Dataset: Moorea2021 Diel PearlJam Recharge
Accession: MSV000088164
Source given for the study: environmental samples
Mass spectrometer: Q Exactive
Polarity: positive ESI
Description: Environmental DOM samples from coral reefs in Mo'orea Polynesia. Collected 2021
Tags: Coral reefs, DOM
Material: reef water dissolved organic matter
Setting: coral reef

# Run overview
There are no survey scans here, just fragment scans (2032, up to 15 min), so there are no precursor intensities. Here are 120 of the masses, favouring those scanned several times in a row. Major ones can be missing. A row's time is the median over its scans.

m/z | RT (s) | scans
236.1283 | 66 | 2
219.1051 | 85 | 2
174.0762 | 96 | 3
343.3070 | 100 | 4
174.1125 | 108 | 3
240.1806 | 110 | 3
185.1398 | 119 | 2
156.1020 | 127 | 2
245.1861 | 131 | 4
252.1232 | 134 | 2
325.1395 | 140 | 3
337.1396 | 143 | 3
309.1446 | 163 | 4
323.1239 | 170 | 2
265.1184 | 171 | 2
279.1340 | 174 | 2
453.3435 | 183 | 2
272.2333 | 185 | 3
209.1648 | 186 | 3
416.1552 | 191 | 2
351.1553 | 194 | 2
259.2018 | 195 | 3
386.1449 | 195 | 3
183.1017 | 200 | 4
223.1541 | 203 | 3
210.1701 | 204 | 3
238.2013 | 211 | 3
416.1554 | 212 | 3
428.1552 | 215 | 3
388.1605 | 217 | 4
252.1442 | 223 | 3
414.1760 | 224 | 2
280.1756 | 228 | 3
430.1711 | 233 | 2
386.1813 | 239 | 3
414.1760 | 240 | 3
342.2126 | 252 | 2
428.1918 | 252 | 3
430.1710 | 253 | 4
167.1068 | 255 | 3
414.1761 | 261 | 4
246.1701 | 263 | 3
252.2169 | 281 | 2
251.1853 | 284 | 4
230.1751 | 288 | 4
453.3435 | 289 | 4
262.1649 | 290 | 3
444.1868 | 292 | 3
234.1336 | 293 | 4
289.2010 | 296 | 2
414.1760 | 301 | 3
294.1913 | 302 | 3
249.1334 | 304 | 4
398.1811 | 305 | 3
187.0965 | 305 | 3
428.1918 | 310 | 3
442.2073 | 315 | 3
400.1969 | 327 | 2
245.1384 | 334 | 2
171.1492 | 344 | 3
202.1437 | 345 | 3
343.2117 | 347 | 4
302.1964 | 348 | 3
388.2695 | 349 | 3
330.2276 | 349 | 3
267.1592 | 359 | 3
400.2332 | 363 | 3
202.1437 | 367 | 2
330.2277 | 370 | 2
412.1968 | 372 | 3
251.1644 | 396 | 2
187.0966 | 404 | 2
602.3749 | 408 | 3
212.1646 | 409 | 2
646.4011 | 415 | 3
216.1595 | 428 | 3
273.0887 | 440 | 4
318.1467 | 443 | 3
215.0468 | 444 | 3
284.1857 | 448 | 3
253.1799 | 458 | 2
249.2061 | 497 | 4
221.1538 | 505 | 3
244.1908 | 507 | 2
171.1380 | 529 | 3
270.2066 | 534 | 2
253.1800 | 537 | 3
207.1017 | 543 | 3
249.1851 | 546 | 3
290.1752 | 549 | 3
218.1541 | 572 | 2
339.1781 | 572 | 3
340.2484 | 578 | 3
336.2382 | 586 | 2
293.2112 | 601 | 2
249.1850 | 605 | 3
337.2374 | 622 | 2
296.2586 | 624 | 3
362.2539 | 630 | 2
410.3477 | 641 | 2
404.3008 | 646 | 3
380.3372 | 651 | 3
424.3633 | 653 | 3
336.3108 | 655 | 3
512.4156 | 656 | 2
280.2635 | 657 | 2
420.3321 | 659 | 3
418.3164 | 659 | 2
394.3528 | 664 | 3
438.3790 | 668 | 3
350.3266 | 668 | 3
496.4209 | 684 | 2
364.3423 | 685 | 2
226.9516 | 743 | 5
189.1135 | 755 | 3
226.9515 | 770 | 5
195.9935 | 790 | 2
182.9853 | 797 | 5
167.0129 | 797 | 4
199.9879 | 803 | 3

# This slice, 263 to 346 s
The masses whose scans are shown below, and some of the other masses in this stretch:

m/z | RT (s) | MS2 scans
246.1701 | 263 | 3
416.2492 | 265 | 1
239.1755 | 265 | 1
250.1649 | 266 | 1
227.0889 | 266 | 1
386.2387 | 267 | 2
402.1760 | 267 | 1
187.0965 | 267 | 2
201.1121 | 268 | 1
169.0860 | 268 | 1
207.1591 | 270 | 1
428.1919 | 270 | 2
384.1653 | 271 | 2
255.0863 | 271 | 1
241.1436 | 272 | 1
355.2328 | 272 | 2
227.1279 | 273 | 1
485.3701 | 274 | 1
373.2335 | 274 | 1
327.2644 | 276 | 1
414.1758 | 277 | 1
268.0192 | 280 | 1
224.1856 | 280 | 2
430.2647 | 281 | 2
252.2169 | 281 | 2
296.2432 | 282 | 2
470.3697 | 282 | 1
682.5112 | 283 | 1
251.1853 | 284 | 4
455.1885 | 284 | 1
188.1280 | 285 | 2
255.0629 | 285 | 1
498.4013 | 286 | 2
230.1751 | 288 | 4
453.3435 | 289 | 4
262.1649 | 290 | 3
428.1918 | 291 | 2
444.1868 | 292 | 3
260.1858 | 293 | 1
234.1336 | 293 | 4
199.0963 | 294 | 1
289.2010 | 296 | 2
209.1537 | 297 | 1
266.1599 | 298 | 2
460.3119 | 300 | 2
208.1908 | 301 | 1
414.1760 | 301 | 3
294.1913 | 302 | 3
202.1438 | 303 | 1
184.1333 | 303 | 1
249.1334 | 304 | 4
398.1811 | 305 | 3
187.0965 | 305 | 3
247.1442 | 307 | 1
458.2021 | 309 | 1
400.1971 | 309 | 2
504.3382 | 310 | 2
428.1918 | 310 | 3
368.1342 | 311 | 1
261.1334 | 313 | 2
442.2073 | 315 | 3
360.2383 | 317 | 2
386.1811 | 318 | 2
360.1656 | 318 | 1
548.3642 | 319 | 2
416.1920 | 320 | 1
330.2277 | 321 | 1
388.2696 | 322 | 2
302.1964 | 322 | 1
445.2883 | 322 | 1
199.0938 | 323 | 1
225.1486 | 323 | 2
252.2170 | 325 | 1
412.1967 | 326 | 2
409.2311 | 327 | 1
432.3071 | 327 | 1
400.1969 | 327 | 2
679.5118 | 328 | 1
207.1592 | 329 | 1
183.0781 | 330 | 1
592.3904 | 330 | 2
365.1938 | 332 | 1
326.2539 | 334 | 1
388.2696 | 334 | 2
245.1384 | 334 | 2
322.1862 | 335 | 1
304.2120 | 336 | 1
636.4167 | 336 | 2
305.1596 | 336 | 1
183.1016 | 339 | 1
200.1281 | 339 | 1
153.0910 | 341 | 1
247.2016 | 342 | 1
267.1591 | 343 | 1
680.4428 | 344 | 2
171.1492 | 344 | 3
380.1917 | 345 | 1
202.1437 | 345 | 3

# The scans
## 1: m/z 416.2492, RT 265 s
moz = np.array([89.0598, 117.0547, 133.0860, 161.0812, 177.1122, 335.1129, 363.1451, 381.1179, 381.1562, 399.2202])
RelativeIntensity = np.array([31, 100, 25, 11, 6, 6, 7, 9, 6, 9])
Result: Tentatively COC(=O)COCCOCCOCCOCCOCCOCCOCCO or a related isomer (C17H34O10, [M+NH4]+). Likely class: Carboxylic acids and derivatives.
Candidates for C17H34O10 [M+NH4]+, with the chance of each:
COC(=O)COCCOCCOCCOCCOCCOCCOCCO (38%)
something else (62%)
Fragment ions:
177.1122 C8H17O4+
161.0812 C7H13O4+
133.0860 C6H13O3+
117.0547 C5H9O3+
89.0598 C4H9O2+

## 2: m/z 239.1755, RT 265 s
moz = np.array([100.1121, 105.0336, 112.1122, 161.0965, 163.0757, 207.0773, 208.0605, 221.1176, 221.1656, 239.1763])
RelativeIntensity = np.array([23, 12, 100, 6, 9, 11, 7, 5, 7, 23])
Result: C13H23N2O2+; most likely C13H22N2O2 as [M+H]+. No structure assigned.
Fragment ions:
239.1763 C13H23N2O2+ (precursor)
221.1656 C13H21N2O+
161.0965 C11H13O+
112.1122 C7H14N+
105.0336 C7H5O+
100.1121 C6H14N+

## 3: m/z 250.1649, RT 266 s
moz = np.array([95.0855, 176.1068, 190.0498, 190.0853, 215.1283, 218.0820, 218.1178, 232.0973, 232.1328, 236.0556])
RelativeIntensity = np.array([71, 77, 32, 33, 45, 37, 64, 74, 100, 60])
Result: Tentative composition C11H24NO5+. This ion alone may not settle the call.

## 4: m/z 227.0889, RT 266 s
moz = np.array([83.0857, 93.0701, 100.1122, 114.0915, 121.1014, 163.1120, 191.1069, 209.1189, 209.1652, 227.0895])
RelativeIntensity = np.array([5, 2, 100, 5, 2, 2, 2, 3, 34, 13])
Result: The ion is C9H16NaO5+. This ion alone may not settle the call. Much of the strong signal is not assigned to this ion.

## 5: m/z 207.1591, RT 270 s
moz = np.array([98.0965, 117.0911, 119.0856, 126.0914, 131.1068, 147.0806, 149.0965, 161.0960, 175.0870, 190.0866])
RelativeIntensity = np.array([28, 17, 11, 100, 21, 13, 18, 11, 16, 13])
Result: Tentative composition C10H23O4+. A better scan would help confirm this. Much of the strong signal is not assigned to this ion.

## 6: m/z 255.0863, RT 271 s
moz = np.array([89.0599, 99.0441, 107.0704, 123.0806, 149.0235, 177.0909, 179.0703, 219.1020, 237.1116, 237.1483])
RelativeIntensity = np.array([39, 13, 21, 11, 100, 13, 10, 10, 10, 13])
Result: Tentatively 2-[2-(2-hydroxyethoxy)ethoxycarbonyl]benzoic acid, O=C(O)c1ccccc1C(=O)OCCOCCO (C12H14O6, [M+H]+). Likely class: Benzene and substituted derivatives.
Candidates for C12H14O6 [M+H]+, with the chance of each:
2-[2-(2-hydroxyethoxy)ethoxycarbonyl]benzoic acid, O=C(O)c1ccccc1C(=O)OCCOCCO (51%)
bis(2-hydroxyethyl) benzene-1,2-dicarboxylate, O=C(OCCO)c1ccccc1C(=O)OCCO (5%)
something else (44%)
Fragment ions:
179.0703 C10H11O3+
177.0909 C11H13O2+
149.0235 C8H5O3+
123.0806 C8H11O+
107.0704 C4H11O3+
99.0441 C5H7O2+
89.0599 C4H9O2+

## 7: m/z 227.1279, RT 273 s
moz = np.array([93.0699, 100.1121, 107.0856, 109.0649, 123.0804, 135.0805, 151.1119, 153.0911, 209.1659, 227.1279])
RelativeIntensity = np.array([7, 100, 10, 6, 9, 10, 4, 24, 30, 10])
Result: C12H19O4+; most likely C12H18O4 as [M+H]+. No structure assigned. Much of the strong signal is not assigned to this ion.

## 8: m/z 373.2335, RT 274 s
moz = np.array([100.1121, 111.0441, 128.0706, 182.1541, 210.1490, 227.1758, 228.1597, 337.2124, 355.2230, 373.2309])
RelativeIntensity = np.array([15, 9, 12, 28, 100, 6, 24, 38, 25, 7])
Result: Tentatively O=C(O)CCCCC(=O)NCCCCCCNC(=O)CCCCC(=O)O or a related isomer (C18H32N2O6, [M+H]+). Likely class: Carboxylic acids and derivatives.
Candidates for C18H32N2O6 [M+H]+, with the chance of each:
O=C(O)CCCCC(=O)NCCCCCCNC(=O)CCCCC(=O)O (25%)
something else (75%)
Fragment ions:
373.2309 C18H33N2O6+ (precursor)
355.2230 C18H31N2O5+
337.2124 C18H29N2O4+
228.1597 C12H22NO3+
227.1758 C12H23N2O2+
210.1490 C12H20NO2+
182.1541 C11H20NO+
128.0706 C6H10NO2+
111.0441 C6H7O2+
100.1121 C6H14N+

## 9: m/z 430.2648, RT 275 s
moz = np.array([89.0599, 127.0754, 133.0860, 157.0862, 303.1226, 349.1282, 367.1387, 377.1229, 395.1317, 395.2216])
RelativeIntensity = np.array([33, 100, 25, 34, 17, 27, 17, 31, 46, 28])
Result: The ion is C18H40NO10+. A better scan would help confirm this. Much of the strong signal is not assigned to this ion.

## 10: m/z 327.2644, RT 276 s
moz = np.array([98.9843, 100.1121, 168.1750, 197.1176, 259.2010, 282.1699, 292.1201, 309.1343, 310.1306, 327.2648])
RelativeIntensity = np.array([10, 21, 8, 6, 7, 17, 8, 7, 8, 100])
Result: Tentative composition C18H35N2O3+.

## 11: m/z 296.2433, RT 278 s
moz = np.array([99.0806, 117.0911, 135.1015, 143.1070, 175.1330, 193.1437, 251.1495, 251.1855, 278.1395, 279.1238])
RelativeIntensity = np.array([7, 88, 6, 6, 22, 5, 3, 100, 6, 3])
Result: Tentatively CCOCC(C)OCC(C)OCC(C)OCC(C)O (C14H30O5, [M+NH4]+). Likely class: Organooxygen compounds.
Candidates for C14H30O5 [M+NH4]+, with the chance of each:
CCOCC(C)OCC(C)OCC(C)OCC(C)O (61%)
2-[2-[2-(2-ethoxypropoxy)propoxy]propoxy]propan-1-ol, CCOC(C)COC(C)COC(C)COC(C)CO (6%)
something else (33%)
Fragment ions:
251.1855 C12H27O5+
193.1437 C9H21O4+
143.1070 C8H15O2+
135.1015 C6H15O3+
117.0911 C6H13O2+
99.0806 C6H11O+

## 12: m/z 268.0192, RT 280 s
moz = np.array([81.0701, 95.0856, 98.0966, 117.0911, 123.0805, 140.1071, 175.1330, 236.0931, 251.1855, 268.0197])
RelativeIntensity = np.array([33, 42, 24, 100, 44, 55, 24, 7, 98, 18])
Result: No annotation.

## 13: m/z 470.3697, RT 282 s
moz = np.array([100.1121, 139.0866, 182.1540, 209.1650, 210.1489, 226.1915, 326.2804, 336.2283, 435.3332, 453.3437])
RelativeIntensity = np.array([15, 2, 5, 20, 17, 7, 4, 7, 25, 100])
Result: Tentatively O=C1CCCCC(=O)NCCCCCCNC(=O)CCCCC(=O)NCCCCCCN1 (C24H44N4O4, [M+NH4]+). Likely class: Lactams.
Candidates for C24H44N4O4 [M+NH4]+, with the chance of each:
O=C1CCCCC(=O)NCCCCCCNC(=O)CCCCC(=O)NCCCCCCN1 (68%)
something else (32%)
Fragment ions:
453.3437 C24H45N4O4+
435.3332 C24H43N4O3+
226.1915 C12H24N3O+
210.1489 C12H20NO2+
209.1650 C12H21N2O+
182.1540 C11H20NO+
100.1121 C6H14N+

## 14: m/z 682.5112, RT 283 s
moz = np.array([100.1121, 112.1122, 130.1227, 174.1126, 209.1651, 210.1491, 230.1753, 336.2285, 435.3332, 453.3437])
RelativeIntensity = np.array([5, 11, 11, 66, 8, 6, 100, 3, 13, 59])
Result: Fragments with one fitting formula: 174.1126 C8H16NO3+, 130.1227 C7H16NO+, 112.1122 C7H14N+, 100.1121 C6H14N+.

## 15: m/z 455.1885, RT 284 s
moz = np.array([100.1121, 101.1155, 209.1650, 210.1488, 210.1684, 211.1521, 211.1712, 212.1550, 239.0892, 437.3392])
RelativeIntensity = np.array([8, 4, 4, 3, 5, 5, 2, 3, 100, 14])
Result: [2M+Na]+ of C10H16O5, probably Lactone G (AA-DEG), O=C1CCCCC(=O)OCCOCCO1. This ion alone may not settle the call.
Fragment ions:
239.0892 C10H16NaO5+

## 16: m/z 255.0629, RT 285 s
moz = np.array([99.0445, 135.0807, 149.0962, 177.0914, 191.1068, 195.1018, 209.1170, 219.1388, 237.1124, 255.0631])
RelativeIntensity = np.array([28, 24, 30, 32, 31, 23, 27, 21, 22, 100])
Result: Appears at about the same time as scan 15, and the two masses fit one molecule, C10H16O5, as [2M+Na]+ there and [M+K]+ here. Without that clue: Fragments with one fitting formula: 135.0807 C9H11O+, 99.0445 C5H7O2+.

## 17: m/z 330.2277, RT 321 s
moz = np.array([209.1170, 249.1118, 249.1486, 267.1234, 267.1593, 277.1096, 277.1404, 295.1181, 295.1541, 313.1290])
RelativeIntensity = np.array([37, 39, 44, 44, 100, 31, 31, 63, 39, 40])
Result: Tentatively Arteether, CCOC1OC2OC3(C)CCC4C(C)CCC(C1C)C24OO3 or a related isomer (C17H28O5, [M+NH4]+). Much of the strong signal is not assigned to this ion.

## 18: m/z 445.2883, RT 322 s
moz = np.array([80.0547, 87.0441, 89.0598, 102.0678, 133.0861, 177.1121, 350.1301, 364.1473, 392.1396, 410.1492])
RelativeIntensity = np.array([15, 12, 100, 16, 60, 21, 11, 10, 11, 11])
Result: Fragments with one fitting formula: 133.0861 C6H13O3+, 89.0598 C4H9O2+, 87.0441 C4H7O2+.

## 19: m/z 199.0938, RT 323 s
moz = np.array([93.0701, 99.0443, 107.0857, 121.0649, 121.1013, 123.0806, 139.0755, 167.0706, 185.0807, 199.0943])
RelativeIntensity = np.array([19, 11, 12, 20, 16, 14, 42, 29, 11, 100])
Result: Tentative composition C8H16NaO4+.
Fragment ions:
199.0943 C8H16NaO4+ (precursor)
139.0755 C8H11O2+
123.0806 C8H11O+
121.0649 C8H9O+
107.0857 C8H11+
99.0443 C5H7O2+
93.0701 C7H9+

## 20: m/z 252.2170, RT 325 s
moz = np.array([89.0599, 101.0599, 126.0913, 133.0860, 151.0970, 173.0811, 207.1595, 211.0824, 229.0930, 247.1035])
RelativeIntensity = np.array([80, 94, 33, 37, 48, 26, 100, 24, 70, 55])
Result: Tentative composition C12H30NO4+.
Fragment ions:
207.1595 C10H23O4+
151.0970 C6H15O4+
133.0860 C6H13O3+
126.0913 C7H12NO+
101.0599 C5H9O2+
89.0599 C4H9O2+

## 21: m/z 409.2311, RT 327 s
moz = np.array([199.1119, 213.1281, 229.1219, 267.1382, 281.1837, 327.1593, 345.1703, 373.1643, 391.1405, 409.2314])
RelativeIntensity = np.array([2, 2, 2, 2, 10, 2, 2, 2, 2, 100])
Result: The ion is C19H34N2NaO6+. This ion alone may not settle the call.

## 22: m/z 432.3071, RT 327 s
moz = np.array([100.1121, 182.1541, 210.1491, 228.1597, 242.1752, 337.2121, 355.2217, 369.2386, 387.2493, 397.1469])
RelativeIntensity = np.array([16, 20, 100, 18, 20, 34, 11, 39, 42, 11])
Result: Tentative composition C21H42N3O6+.
Fragment ions:
387.2493 C19H35N2O6+
369.2386 C19H33N2O5+
337.2121 C18H29N2O4+
242.1752 C13H24NO3+
228.1597 C12H22NO3+
210.1491 C12H20NO2+
182.1541 C11H20NO+
100.1121 C6H14N+

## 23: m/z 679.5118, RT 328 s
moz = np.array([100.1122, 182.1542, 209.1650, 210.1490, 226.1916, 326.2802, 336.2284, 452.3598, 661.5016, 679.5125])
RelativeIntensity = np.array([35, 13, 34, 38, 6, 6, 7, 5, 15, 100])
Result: Tentatively O=C1CCCCC(=O)NCCCCCCNC(=O)CCCCC(=O)NCCCCCCNC(=O)CCCCC(=O)NCCCCCCN1 or a related isomer (C36H66N6O6, [M+H]+). Likely class: Lactams.
Candidates for C36H66N6O6 [M+H]+, with the chance of each:
O=C1CCCCC(=O)NCCCCCCNC(=O)CCCCC(=O)NCCCCCCNC(=O)CCCCC(=O)NCCCCCCN1 (35%)
something else (65%)
Fragment ions:
679.5125 C36H67N6O6+ (precursor)
661.5016 C36H65N6O5+
452.3598 C24H46N5O3+
336.2284 C18H30N3O3+
326.2802 C18H36N3O2+
226.1916 C12H24N3O+
210.1490 C12H20NO2+
209.1650 C12H21N2O+
182.1542 C11H20NO+
100.1122 C6H14N+

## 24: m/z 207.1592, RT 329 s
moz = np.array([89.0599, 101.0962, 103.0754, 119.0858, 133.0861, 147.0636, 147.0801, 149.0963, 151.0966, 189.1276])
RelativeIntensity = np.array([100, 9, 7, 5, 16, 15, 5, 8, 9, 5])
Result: Likely Triethylene glycol monobutyl ether, CCCCOCCOCCOCCO or a close isomer (C10H22O4, [M+H]+). Likely class: Organooxygen compounds.
Candidates for C10H22O4 [M+H]+, with the chance of each:
Triethylene glycol monobutyl ether, CCCCOCCOCCOCCO (27%)
something else (73%)
Fragment ions:
151.0966 C6H15O4+
133.0861 C6H13O3+
119.0858 C9H11+
103.0754 C5H11O2+
101.0962 C6H13O+
89.0599 C4H9O2+

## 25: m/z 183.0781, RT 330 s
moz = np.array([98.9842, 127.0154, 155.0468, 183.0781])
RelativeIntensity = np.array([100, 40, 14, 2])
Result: Likely Triethyl phosphate, CCOP(=O)(OCC)OCC or a close isomer (C6H15O4P, [M+H]+). Likely class: Organic phosphoric acids and derivatives.
Candidates for C6H15O4P [M+H]+, with the chance of each:
Triethyl phosphate, CCOP(=O)(OCC)OCC (49%)
something else (51%)
Fragment ions:
183.0781 C6H16O4P+ (precursor)
155.0468 C4H12O4P+
127.0154 C2H8O4P+
98.9842 H4O4P+

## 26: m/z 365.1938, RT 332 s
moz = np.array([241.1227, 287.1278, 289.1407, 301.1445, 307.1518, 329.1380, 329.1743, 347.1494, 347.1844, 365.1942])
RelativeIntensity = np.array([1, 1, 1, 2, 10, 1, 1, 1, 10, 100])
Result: The ion is C18H30NaO6+. A better scan would help confirm this.

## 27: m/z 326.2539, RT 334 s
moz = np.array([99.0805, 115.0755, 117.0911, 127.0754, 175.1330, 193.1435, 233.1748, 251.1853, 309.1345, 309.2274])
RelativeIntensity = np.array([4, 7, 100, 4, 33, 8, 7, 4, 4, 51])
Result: Tentatively PPG (5), CC(O)COC(C)COC(C)COC(C)COC(C)CO or a related isomer (C15H32O6, [M+NH4]+). Likely class: Organooxygen compounds.
Candidates for C15H32O6 [M+NH4]+, with the chance of each:
PPG (5), CC(O)COC(C)COC(C)COC(C)COC(C)CO (33%)
OCCCOCCCOCCCOCCCOCCCO (22%)
CC(O)COCC(C)OCC(C)OCC(C)OCC(C)O (in silico) (6%)
CC(O)COC(C)COCC(C)OCC(C)OCC(C)O (4%)
CC(O)COCC(C)OC(C)COCC(C)OC(C)CO (3%)
something else (32%)
Fragment ions:
309.2274 C15H33O6+
233.1748 C12H25O4+
193.1435 C9H21O4+
175.1330 C9H19O3+
127.0754 C7H11O2+
117.0911 C6H13O2+
115.0755 C6H11O2+

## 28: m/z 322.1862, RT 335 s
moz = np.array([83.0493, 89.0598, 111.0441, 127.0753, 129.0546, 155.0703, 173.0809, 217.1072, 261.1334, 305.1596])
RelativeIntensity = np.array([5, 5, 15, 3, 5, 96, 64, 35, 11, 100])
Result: Tentatively 1,4,7,10,13-pentaoxacyclononadecane-14,19-dione, O=C1CCCCC(=O)OCCOCCOCCOCCO1 (C14H24O7, [M+NH4]+).
Candidates for C14H24O7 [M+NH4]+, with the chance of each:
1,4,7,10,13-pentaoxacyclononadecane-14,19-dione, O=C1CCCCC(=O)OCCOCCOCCOCCO1 (53%)
something else (47%)
Fragment ions:
305.1596 C14H25O7+
261.1334 C12H21O6+
217.1072 C10H17O5+
173.0809 C8H13O4+
155.0703 C8H11O3+
129.0546 C6H9O3+
111.0441 C6H7O2+
89.0598 C4H9O2+
83.0493 C5H7O+

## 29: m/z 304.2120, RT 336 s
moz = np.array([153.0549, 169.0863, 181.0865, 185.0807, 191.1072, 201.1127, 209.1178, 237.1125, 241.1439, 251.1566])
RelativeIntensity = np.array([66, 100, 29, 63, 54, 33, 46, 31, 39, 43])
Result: Tentative composition C15H30NO5+. This ion alone may not settle the call.
Fragment ions:
241.1439 C13H21O4+
209.1178 C12H17O3+
201.1127 C10H17O4+
191.1072 C12H15O2+
153.0549 C8H9O3+

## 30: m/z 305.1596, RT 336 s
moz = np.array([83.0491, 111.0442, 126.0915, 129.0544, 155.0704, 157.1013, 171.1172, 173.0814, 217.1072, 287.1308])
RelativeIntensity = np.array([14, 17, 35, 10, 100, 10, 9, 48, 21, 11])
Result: Elutes with scan 28, and the two masses fit one molecule, C14H24O7, as [M+NH4]+ there and [M+H]+ here. That would make the ion C14H25O7+.
Fragment ions:
217.1072 C10H17O5+
173.0814 C8H13O4+
171.1172 C13H15+
157.1013 C12H13+
155.0704 C8H11O3+
129.0544 C6H9O3+
111.0442 C6H7O2+
83.0491 C5H7O+

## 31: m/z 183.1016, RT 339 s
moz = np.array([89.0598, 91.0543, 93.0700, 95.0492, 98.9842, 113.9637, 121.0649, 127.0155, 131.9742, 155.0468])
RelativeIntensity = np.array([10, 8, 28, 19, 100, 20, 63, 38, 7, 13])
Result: C10H15O3+; most likely C10H14O3 as [M+H]+. No structure assigned. Much of the strong signal is not assigned to this ion.

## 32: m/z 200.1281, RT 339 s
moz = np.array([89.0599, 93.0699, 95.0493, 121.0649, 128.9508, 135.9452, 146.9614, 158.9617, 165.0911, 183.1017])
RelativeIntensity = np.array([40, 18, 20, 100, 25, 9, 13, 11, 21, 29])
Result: Elutes with scan 31, and together they fit one molecule, C10H14O3, as [M+H]+ there and [M+NH4]+ here. Tentatively 2-(2-phenoxyethoxy)ethanol, OCCOCCOc1ccccc1 (C10H14O3, [M+NH4]+).
Candidates for C10H14O3 [M+NH4]+, with the chance of each:
2-(2-phenoxyethoxy)ethanol, OCCOCCOc1ccccc1 (64%)
something else (36%)
Fragment ions:
183.1017 C10H15O3+
165.0911 C10H13O2+
121.0649 C8H9O+
95.0493 C6H7O+
93.0699 C7H9+
89.0599 C4H9O2+

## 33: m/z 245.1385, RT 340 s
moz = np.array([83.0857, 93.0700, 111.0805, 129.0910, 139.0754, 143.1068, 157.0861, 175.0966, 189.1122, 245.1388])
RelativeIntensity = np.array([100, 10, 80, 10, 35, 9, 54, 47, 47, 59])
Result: C12H21O5+; most likely C12H20O5 as [M+H]+. No structure assigned.
Fragment ions:
245.1388 C12H21O5+ (precursor)
189.1122 C9H17O4+
175.0966 C8H15O4+
157.0861 C8H13O3+
143.1068 C8H15O2+
139.0754 C8H11O2+
129.0910 C7H13O2+
111.0805 C7H11O+
93.0700 C7H9+
83.0857 C6H11+

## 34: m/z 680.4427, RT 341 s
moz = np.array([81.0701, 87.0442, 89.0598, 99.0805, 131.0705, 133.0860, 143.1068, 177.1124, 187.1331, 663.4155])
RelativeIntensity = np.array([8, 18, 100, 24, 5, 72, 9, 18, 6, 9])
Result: Tentatively OCCOCCOCCOCCOCCOCCOCCCCOCCOCCOCCOCCOCCOCCOCCO or a related isomer (C30H62O15, [M+NH4]+). Likely class: Organooxygen compounds.
Fragment ions:
663.4155 C30H63O15+
187.1331 C10H19O3+
177.1124 C8H17O4+
143.1068 C8H15O2+
133.0860 C6H13O3+
131.0705 C6H11O3+
99.0805 C6H11O+
89.0598 C4H9O2+
87.0442 C4H7O2+
81.0701 C6H9+

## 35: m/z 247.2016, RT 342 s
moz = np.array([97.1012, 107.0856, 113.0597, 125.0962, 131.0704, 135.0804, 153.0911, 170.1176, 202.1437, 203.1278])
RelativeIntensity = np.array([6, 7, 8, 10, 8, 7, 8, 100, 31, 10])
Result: Tentative composition C12H27N2O3+.
Fragment ions:
202.1437 C10H20NO3+
170.1176 C9H16NO2+
135.0804 C9H11O+
131.0704 C6H11O3+
125.0962 C8H13O+
113.0597 C6H9O2+
107.0856 C8H11+
97.1012 C7H13+

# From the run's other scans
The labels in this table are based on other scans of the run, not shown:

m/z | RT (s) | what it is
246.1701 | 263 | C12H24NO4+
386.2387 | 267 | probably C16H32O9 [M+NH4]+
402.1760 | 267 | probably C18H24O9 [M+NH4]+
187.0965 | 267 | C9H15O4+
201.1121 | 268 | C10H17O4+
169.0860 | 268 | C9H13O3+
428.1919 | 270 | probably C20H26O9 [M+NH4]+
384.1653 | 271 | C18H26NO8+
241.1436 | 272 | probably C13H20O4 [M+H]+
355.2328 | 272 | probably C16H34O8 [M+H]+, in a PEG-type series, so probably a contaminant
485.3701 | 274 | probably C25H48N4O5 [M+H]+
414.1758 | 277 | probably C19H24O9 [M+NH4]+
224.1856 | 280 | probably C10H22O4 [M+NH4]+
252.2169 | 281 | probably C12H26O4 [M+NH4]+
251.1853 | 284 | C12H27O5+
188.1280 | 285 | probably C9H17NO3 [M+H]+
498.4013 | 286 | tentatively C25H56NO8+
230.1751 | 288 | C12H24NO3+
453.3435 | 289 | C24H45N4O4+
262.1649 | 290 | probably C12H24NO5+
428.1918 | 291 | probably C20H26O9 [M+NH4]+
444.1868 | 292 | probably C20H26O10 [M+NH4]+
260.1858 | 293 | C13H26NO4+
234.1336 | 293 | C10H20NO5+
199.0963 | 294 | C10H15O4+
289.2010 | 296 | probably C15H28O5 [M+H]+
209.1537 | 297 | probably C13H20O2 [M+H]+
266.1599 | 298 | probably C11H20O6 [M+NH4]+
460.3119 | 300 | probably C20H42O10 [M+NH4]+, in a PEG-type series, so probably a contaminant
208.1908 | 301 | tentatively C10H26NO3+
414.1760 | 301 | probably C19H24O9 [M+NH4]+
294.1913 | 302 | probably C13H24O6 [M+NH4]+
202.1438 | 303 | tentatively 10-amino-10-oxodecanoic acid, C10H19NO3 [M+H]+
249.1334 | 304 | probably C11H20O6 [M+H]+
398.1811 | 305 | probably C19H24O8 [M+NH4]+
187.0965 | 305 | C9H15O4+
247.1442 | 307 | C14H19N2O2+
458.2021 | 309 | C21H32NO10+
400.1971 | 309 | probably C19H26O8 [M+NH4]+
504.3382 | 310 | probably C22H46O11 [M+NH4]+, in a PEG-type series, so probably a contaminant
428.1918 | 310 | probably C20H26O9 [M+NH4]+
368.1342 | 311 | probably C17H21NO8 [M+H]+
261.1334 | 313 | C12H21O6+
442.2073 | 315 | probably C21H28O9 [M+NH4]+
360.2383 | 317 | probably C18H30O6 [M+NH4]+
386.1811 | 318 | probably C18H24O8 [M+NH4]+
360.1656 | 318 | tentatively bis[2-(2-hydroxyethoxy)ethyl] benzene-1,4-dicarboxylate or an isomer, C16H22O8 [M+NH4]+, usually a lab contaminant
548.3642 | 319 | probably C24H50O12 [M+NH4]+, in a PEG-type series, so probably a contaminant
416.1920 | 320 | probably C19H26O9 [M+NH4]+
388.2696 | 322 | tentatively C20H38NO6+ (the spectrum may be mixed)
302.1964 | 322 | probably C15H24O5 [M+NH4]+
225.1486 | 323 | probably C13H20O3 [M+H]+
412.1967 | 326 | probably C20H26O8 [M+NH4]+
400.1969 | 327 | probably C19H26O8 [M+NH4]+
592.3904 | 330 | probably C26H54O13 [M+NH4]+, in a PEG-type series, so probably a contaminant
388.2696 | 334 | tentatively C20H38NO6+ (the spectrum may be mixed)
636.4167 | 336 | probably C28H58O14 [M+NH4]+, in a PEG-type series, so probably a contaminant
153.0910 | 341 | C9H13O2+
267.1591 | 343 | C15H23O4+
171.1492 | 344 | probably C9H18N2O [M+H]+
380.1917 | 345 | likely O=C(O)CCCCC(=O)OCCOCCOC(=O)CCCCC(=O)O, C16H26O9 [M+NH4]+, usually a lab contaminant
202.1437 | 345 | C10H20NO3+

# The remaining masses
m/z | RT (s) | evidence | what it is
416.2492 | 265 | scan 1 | tentatively COC(=O)COCCOCCOCCOCCOCCOCCOCCO or an isomer, C17H34O10 [M+NH4]+, usually a lab contaminant
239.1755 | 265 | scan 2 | probably C13H22N2O2 [M+H]+
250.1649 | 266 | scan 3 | tentatively C11H24NO5+
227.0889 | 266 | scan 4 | probably C9H16NaO5+ (the spectrum may be mixed)
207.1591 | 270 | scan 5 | tentatively C10H23O4+ (the spectrum may be mixed)
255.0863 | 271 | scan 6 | tentatively 2-[2-(2-hydroxyethoxy)ethoxycarbonyl]benzoic acid, C12H14O6 [M+H]+, usually a lab contaminant
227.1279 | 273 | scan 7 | probably C12H18O4 [M+H]+ (the spectrum may be mixed)
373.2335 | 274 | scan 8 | tentatively O=C(O)CCCCC(=O)NCCCCCCNC(=O)CCCCC(=O)O or an isomer, C18H32N2O6 [M+H]+, usually a lab contaminant
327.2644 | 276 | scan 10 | tentatively C18H35N2O3+
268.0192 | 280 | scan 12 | unknown
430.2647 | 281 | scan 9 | probably C18H40NO10+ (the spectrum may be mixed)
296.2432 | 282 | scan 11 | tentatively CCOCC(C)OCC(C)OCC(C)OCC(C)O, C14H30O5 [M+NH4]+, usually a lab contaminant
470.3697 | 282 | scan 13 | tentatively O=C1CCCCC(=O)NCCCCCCNC(=O)CCCCC(=O)NCCCCCCN1, C24H44N4O4 [M+NH4]+, usually a lab contaminant
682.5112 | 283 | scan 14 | unknown
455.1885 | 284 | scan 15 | likely Lactone G (AA-DEG), C10H16O5 [2M+Na]+, usually a lab contaminant
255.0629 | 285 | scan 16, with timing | probably [M+K]+ of the molecule that gives 455.1885 (likely Lactone G (AA-DEG)), usually a lab contaminant
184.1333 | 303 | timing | probably [M+H-H2O]+ of the molecule that gives 202.1438 (tentatively 10-amino-10-oxodecanoic acid)
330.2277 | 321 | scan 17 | tentatively Arteether or an isomer, C17H28O5 [M+NH4]+ (the spectrum may be mixed)
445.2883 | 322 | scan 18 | unknown
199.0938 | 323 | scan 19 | tentatively C8H16NaO4+
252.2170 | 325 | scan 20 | tentatively C12H30NO4+
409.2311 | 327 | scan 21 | probably C19H34N2NaO6+
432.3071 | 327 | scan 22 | tentatively C21H42N3O6+
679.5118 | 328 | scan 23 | tentatively O=C1CCCCC(=O)NCCCCCCNC(=O)CCCCC(=O)NCCCCCCNC(=O)CCCCC(=O)NCCCCCCN1 or an isomer, C36H66N6O6 [M+H]+, usually a lab contaminant
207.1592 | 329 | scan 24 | likely Triethylene glycol monobutyl ether or an isomer, C10H22O4 [M+H]+, usually a lab contaminant
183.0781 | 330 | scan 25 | likely Triethyl phosphate or an isomer, C6H15O4P [M+H]+, usually a lab contaminant
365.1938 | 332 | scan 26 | probably C18H30NaO6+
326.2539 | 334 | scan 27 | tentatively PPG (5) or an isomer, C15H32O6 [M+NH4]+, usually a lab contaminant
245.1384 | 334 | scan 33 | probably C12H20O5 [M+H]+
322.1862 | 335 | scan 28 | tentatively 1,4,7,10,13-pentaoxacyclononadecane-14,19-dione, C14H24O7 [M+NH4]+, usually a lab contaminant
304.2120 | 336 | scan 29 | tentatively C15H30NO5+
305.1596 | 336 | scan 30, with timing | probably [M+H]+ of the molecule that gives 322.1862 (C14H24O7), usually a lab contaminant
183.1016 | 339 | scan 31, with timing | probably [M+H]+ of the molecule that gives 200.1281 (tentatively 2-(2-phenoxyethoxy)ethanol), usually a lab contaminant
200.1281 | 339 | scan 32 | tentatively 2-(2-phenoxyethoxy)ethanol, C10H14O3 [M+NH4]+, usually a lab contaminant
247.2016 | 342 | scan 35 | tentatively C12H27N2O3+
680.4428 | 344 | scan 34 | tentatively OCCOCCOCCOCCOCCOCCOCCCCOCCOCCOCCOCCOCCOCCOCCO or an isomer, C30H62O15 [M+NH4]+, usually a lab contaminant

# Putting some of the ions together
- At 284 s, 2 masses probably come from one molecule, likely Lactone G (AA-DEG) (C10H16O5), usually a lab contaminant: 455.1885 [2M+Na]+ and 255.0629 [M+K]+.
- At 303 s, 2 masses probably come from one molecule, tentatively 10-amino-10-oxodecanoic acid (C10H19NO3): 202.1438 [M+H]+ and 184.1333 [M+H-H2O]+.
- At 335 s, 2 masses probably come from one molecule, tentatively 1,4,7,10,13-pentaoxacyclononadecane-14,19-dione (C14H24O7), usually a lab contaminant: 322.1862 [M+NH4]+ and 305.1596 [M+H]+.
- At 339 s, 2 masses probably come from one molecule, tentatively 2-(2-phenoxyethoxy)ethanol (C10H14O3), usually a lab contaminant: 200.1281 [M+NH4]+ and 183.1016 [M+H]+.